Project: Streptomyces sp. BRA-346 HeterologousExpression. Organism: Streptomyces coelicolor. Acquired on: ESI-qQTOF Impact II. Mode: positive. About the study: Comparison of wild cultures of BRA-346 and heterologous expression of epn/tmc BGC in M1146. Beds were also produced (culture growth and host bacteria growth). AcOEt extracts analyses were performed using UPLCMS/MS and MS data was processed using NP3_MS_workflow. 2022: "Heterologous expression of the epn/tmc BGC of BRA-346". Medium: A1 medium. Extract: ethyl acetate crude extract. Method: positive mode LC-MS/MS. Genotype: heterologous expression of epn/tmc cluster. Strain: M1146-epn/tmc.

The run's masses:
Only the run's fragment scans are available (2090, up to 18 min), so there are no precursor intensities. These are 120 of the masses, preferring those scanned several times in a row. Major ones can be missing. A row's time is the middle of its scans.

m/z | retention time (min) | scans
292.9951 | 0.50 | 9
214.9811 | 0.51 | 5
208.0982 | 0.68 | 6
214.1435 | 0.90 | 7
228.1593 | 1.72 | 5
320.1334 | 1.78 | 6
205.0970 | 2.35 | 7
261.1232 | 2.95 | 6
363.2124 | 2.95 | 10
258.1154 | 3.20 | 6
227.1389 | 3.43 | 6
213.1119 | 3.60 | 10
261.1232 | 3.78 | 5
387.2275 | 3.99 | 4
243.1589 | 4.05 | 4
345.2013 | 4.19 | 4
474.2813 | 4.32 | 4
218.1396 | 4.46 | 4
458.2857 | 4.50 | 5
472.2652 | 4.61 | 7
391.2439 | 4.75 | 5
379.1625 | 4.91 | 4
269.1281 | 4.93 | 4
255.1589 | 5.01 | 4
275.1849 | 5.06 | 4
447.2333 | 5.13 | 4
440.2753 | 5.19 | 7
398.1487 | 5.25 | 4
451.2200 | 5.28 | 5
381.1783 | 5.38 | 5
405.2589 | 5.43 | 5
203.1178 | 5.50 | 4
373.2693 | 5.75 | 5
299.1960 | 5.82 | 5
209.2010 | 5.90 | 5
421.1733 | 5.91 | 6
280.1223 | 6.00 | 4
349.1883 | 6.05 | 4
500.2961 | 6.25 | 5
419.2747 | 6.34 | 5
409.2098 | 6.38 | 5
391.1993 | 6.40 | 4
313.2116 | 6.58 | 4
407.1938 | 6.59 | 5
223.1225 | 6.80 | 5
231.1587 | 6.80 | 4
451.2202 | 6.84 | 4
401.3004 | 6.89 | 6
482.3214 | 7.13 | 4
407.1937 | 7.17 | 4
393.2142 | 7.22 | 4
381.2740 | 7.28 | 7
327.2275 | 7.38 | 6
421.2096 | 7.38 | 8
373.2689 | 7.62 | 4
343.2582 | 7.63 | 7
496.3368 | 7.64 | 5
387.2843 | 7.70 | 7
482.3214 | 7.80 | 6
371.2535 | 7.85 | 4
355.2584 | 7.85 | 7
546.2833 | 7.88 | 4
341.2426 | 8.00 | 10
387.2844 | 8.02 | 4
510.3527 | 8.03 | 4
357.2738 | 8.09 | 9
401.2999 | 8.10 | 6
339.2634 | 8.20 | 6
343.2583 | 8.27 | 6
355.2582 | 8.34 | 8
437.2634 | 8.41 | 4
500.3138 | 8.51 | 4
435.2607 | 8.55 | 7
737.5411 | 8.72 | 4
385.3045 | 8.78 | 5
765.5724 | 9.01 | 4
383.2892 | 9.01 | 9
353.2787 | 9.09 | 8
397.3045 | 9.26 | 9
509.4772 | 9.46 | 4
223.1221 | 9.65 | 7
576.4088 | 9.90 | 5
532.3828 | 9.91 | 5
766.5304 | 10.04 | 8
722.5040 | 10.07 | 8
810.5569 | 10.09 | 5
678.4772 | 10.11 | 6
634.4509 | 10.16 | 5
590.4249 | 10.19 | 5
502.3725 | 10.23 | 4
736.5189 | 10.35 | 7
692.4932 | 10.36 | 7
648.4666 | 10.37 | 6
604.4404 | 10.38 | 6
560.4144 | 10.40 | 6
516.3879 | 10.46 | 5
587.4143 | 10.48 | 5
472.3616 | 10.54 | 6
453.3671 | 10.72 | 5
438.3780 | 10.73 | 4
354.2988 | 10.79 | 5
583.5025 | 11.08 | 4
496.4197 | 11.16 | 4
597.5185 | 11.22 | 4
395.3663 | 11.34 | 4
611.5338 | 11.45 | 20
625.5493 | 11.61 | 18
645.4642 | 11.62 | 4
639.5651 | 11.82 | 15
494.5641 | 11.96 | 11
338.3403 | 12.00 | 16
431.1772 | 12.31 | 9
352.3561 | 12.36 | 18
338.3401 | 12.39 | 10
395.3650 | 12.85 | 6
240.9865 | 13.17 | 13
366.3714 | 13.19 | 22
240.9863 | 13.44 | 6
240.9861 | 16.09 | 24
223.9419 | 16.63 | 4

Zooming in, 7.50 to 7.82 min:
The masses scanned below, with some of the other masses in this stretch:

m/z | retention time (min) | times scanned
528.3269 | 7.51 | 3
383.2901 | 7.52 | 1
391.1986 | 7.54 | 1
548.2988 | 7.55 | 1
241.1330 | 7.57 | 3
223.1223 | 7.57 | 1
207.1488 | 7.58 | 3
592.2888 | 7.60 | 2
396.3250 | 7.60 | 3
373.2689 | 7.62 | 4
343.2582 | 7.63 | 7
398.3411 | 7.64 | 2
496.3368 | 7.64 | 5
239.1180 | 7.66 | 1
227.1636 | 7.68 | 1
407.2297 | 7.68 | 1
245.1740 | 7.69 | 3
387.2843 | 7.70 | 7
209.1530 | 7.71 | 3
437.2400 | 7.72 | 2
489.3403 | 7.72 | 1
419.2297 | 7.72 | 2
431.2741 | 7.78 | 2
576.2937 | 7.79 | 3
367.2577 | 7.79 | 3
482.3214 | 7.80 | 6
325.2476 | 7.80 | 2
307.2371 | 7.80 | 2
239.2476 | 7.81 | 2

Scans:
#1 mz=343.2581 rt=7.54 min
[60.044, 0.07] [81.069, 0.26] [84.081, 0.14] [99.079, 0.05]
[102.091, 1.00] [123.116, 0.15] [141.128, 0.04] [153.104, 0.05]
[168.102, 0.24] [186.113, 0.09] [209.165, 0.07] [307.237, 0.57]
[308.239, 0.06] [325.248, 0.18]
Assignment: Fragments: 307.237 C18H31N2O2+, 102.091 C5H12NO+. Likely formula C18H34N2O4 ([M+H]+, ion C18H35N2O4+). Confidence 0.96. Likely class: Carboxylic acids and derivatives.

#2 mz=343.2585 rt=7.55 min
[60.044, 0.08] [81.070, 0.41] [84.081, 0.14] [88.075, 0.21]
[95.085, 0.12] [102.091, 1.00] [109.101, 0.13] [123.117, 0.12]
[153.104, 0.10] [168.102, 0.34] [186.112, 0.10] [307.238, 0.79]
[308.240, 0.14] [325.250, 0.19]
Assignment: Assigned ions: 307.238 C18H31N2O2+, 168.102 C9H14NO2+, 102.091 C5H12NO+, 81.070 C6H9+. Likely formula C18H34N2O4 ([M+H]+, ion C18H35N2O4+). Confidence 0.94. Likely class: Carboxylic acids and derivatives.

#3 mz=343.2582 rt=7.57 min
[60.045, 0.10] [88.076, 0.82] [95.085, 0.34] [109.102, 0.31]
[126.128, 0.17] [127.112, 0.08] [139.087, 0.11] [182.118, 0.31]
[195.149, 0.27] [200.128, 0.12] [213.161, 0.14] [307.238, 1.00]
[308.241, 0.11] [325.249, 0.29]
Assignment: Fragments: 307.238 C18H31N2O2+, 95.085 C7H11+, 88.076 C4H10NO+. Tentative composition C18H35N2O4+. Confidence 0.72.

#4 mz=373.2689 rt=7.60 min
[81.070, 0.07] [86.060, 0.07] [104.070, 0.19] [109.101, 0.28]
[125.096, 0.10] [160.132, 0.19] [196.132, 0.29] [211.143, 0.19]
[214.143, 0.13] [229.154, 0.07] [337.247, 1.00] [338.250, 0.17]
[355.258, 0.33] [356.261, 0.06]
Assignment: Fragments: 355.258 C19H35N2O4+, 337.247 C19H33N2O3+, 211.143 C11H19N2O2+, 196.132 C11H18NO2+, 109.101 C8H13+, 104.070 C4H10NO2+. Likely formula C19H36N2O5 ([M+H]+, ion C19H37N2O5+). Confidence 0.92. Likely class: Carboxylic acids and derivatives.

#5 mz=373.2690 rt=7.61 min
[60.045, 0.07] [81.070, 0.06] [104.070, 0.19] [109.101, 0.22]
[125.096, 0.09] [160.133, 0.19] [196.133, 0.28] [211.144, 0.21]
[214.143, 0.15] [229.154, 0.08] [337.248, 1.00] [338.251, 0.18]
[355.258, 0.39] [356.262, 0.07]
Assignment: Fragments: 355.258 C19H35N2O4+, 337.248 C19H33N2O3+, 196.133 C11H18NO2+, 109.101 C8H13+. Likely formula C19H36N2O5 ([M+H]+, ion C19H37N2O5+). Confidence 0.92. Likely class: Carboxylic acids and derivatives.

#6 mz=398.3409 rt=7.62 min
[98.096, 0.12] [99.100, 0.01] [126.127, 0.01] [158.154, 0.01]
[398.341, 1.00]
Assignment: Assigned ions: 158.154 C9H20NO+, 126.127 C8H16N+, 98.096 C6H12N+. [M+H]+ of C27H43NO; best candidate, uncertain: Solanidine, CC1CCC2C(C)C3C(CC4C5CC=C6CC(O)CCC6(C)C5CCC43C)N2C1. Confidence 0.56. Likely class: Steroids and steroid derivatives.
Ranked candidates for C27H43NO [M+H]+: Solanidine, CC1CCC2C(C)C3C(CC4C5CC=C6CC(O)CCC6(C)C5CCC43C)N2C1, p=0.56; CC1=C2CC3C(CC=C4CC(O)CCC43C)C2CCC1C(C)C1CCC(C)CN1, p=0.05; something else, p=0.39

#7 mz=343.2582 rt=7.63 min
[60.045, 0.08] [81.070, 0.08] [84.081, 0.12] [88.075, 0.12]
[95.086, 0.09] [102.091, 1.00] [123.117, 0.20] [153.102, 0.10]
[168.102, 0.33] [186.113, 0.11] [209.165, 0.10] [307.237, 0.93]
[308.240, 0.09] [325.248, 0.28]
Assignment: Fragments: 307.237 C18H31N2O2+, 168.102 C9H14NO2+, 102.091 C5H12NO+. Likely formula C18H34N2O4 ([M+H]+, ion C18H35N2O4+). Confidence 0.95. Likely class: Carboxylic acids and derivatives.

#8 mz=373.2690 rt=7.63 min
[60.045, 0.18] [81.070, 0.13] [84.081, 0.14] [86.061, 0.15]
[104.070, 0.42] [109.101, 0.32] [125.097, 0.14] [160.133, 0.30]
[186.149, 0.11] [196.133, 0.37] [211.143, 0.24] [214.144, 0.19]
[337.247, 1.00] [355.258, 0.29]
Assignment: Fragments: 337.247 C19H33N2O3+, 196.133 C11H18NO2+, 104.070 C4H10NO2+. Likely formula C19H36N2O5 ([M+H]+, ion C19H37N2O5+). Confidence 0.92. Likely class: Carboxylic acids and derivatives.

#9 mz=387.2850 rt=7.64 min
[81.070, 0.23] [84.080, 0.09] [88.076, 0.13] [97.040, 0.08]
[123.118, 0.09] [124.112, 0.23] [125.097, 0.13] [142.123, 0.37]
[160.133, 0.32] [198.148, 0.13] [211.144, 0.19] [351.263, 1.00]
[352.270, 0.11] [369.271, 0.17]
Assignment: Assigned ions: 351.263 C20H35N2O3+, 160.133 C8H18NO2+, 142.123 C8H16NO+. Tentative composition C20H39N2O5+. Confidence 0.61.

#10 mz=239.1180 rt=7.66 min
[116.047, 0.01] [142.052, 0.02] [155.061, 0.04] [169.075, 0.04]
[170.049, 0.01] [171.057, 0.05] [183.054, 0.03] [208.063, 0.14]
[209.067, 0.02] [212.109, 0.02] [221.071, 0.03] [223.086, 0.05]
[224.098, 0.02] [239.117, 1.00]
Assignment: Likely formula C15H14N2O ([M+H]+, ion C15H15N2O+).

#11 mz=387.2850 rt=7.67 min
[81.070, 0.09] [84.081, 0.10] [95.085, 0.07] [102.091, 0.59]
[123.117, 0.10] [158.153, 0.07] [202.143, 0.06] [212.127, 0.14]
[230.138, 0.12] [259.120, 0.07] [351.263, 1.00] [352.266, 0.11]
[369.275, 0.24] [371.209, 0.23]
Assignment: Assigned product ions: 351.263 C20H35N2O3+, 102.091 C5H12NO+. Likely formula C20H38N2O5 ([M+H]+, ion C20H39N2O5+). Confidence 0.97. Likely class: Carboxylic acids and derivatives.

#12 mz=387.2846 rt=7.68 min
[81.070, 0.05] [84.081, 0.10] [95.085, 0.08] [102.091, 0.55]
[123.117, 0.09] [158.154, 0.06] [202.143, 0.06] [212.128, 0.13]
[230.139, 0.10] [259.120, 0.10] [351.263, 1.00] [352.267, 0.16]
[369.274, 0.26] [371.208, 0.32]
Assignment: Fragments: 369.274 C20H37N2O4+, 351.263 C20H35N2O3+, 102.091 C5H12NO+. Likely formula C20H38N2O5 ([M+H]+, ion C20H39N2O5+). Confidence 0.96. Likely class: Carboxylic acids and derivatives.

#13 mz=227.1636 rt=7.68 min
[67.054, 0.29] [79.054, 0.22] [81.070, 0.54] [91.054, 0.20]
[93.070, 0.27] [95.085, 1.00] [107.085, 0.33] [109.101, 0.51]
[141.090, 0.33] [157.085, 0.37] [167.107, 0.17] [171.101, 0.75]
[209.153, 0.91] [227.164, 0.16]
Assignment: Assigned product ions: 209.153 C13H21O2+, 95.085 C7H11+. Ion formula C13H23O3+; adduct and structure open. Confidence 1.00.

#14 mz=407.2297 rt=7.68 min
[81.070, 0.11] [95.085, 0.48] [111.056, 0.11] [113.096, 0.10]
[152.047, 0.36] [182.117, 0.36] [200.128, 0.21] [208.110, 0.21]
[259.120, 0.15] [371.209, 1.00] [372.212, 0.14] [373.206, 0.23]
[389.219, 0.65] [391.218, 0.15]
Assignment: Tentative composition C20H36KN2O4+. This ion alone may not settle the call. Confidence 0.73.

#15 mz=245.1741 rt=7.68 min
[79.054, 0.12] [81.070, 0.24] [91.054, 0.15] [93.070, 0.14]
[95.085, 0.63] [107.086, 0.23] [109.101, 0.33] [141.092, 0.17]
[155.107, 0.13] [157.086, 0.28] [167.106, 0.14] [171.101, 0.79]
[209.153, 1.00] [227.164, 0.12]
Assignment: Fragments: 209.153 C13H21O2+, 171.101 C9H15O3+, 109.101 C8H13+, 95.085 C7H11+. Likely formula C13H24O4 ([M+H]+, ion C13H25O4+). Confidence 0.92.

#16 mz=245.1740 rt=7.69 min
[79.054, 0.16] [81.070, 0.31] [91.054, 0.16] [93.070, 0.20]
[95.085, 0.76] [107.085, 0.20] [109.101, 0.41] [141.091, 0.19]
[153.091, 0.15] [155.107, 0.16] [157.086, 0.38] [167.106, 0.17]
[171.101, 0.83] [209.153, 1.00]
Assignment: Fragment formulas: 209.153 C13H21O2+, 171.101 C9H15O3+. Likely formula C13H24O4 ([M+H]+, ion C13H25O4+). Confidence 0.92.

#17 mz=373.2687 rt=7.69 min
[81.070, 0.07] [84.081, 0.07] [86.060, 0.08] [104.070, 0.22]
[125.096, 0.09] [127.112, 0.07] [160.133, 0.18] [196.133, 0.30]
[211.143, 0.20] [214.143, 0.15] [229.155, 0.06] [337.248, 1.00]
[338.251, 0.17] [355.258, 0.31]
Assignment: Fragment formulas: 355.258 C19H35N2O4+, 337.248 C19H33N2O3+, 211.143 C11H19N2O2+, 196.133 C11H18NO2+, 160.133 C8H18NO2+, 104.070 C4H10NO2+. Likely formula C19H36N2O5 ([M+H]+, ion C19H37N2O5+). Confidence 0.91. Likely class: Carboxylic acids and derivatives.

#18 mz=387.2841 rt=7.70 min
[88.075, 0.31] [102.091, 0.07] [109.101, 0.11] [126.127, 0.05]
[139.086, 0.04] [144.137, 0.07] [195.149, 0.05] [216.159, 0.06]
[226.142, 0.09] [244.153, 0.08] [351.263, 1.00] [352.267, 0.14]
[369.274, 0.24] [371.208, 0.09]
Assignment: Fragments: 369.274 C20H37N2O4+, 351.263 C20H35N2O3+, 109.101 C8H13+, 88.075 C4H10NO+. Likely formula C20H38N2O5 ([M+H]+, ion C20H39N2O5+). Confidence 0.91. Likely class: Carboxylic acids and derivatives.

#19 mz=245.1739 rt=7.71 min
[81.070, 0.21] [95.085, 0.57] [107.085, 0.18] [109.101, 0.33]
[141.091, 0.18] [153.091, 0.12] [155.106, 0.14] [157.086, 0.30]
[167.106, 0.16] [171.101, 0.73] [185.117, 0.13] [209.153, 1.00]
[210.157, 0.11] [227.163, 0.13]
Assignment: Assigned ions: 209.153 C13H21O2+, 171.101 C9H15O3+, 95.085 C7H11+. Likely formula C13H24O4 ([M+H]+, ion C13H25O4+). Confidence 0.92.

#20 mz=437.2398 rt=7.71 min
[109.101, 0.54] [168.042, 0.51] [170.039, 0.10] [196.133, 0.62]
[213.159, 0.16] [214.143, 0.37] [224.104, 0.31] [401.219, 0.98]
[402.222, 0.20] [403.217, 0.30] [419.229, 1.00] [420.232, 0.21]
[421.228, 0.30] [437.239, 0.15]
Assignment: Formula candidates: C21H33N4O6+, score 0.23. Losses from the precursor: H2O to 419.229, 2 H2O to 401.219. Small ions: 109.101 C8H13+.

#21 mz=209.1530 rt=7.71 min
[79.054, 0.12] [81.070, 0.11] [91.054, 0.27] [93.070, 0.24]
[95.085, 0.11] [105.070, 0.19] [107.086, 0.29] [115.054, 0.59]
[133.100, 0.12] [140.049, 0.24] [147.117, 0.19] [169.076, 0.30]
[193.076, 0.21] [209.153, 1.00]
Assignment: Comes out with scan 15, and the two masses fit one molecule, C13H24O4, as [M+H]+ there and [M+H-2H2O]+ here. The ion is then C13H21O2+.

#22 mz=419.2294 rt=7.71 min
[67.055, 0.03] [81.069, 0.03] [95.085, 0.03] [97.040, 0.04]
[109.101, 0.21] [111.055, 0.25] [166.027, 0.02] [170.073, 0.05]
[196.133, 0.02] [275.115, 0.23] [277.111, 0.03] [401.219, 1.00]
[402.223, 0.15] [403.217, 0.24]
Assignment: Formula candidates: C21H31N4O5+, score 0.21. Losses from the precursor: H2O to 401.219. Small ions: 111.055 C5H7N2O+.

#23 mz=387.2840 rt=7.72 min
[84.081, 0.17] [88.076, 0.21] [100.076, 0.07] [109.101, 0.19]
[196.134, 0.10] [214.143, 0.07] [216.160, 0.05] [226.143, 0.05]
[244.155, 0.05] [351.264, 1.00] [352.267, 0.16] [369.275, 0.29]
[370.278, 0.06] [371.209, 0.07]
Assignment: Peaks explained: 369.275 C20H37N2O4+, 351.264 C20H35N2O3+, 88.076 C4H10NO+. Likely formula C20H38N2O5 ([M+H]+, ion C20H39N2O5+). Confidence 0.91. Likely class: Carboxylic acids and derivatives.

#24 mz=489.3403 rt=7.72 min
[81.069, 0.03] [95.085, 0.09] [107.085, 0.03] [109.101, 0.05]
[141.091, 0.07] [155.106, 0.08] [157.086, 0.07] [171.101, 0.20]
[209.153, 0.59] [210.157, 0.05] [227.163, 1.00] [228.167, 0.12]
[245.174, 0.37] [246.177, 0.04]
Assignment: Comes out with scan 15, and the two masses fit one molecule, C13H24O4, as [M+H]+ there and [2M+H]+ here. The ion is then C26H49O8+.

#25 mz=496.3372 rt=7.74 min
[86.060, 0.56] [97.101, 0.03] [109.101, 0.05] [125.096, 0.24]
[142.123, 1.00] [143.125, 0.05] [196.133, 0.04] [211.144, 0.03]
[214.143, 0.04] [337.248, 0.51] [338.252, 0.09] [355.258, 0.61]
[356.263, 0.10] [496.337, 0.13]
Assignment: Formula candidates: C24H51NO7P+, score 0.21. Small ions: 109.101 C8H13+, 86.060 C4H8NO+.

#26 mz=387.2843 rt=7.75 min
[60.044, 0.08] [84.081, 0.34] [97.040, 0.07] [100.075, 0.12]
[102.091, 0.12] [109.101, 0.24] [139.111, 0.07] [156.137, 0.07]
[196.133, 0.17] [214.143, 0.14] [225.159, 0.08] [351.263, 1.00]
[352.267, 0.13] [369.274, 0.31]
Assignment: Assigned ions: 351.263 C20H35N2O3+, 84.081 C5H10N+. Likely formula C20H38N2O5 ([M+H]+, ion C20H39N2O5+). Confidence 0.86.

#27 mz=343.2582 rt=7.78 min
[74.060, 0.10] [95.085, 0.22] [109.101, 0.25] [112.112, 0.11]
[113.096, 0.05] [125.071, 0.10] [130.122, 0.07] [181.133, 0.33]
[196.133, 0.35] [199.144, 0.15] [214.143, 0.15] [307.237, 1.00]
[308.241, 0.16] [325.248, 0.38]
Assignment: Fragments: 325.248 C18H33N2O3+, 307.237 C18H31N2O2+, 196.133 C11H18NO2+, 181.133 C10H17N2O+, 109.101 C8H13+, 95.085 C7H11+. Likely formula C18H34N2O4 ([M+H]+, ion C18H35N2O4+). Confidence 0.98. Likely class: Carboxylic acids and derivatives.

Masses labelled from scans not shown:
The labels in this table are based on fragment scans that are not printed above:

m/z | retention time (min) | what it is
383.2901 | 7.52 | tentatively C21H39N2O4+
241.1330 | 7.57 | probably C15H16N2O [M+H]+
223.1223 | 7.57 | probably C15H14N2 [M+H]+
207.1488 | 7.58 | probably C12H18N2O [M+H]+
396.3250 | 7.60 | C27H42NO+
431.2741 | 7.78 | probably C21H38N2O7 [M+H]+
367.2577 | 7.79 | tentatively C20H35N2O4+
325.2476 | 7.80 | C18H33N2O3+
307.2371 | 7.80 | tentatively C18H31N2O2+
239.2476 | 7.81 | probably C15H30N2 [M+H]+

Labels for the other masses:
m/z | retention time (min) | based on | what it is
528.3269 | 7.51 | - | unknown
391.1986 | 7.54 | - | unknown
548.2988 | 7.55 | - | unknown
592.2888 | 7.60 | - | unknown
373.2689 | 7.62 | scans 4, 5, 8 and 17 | probably C19H36N2O5 [M+H]+
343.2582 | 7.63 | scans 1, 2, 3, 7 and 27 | probably C18H34N2O4 [M+H]+
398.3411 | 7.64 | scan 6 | tentatively Solanidine, C27H43NO [M+H]+
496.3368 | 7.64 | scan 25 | unknown
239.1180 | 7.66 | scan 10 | probably C15H14N2O [M+H]+
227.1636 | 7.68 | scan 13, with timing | probably [M+H-H2O]+ of the molecule that gives 245.1740 (C13H24O4)
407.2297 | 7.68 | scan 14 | tentatively C20H36KN2O4+
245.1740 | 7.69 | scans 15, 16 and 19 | probably C13H24O4 [M+H]+
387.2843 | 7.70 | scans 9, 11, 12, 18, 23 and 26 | probably C20H38N2O5 [M+H]+
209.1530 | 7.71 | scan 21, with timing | probably [M+H-2H2O]+ of the molecule that gives 245.1740 (C13H24O4)
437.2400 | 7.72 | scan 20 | unknown
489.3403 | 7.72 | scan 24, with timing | probably [2M+H]+ of the molecule that gives 245.1740 (C13H24O4)
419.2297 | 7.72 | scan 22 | unknown
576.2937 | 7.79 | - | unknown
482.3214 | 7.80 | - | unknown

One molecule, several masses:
- At 7.69 min, 4 masses probably come from one molecule, C13H24O4: 245.1740 [M+H]+, 227.1636 [M+H-H2O]+, 209.1530 [M+H-2H2O]+ and 489.3403 [2M+H]+.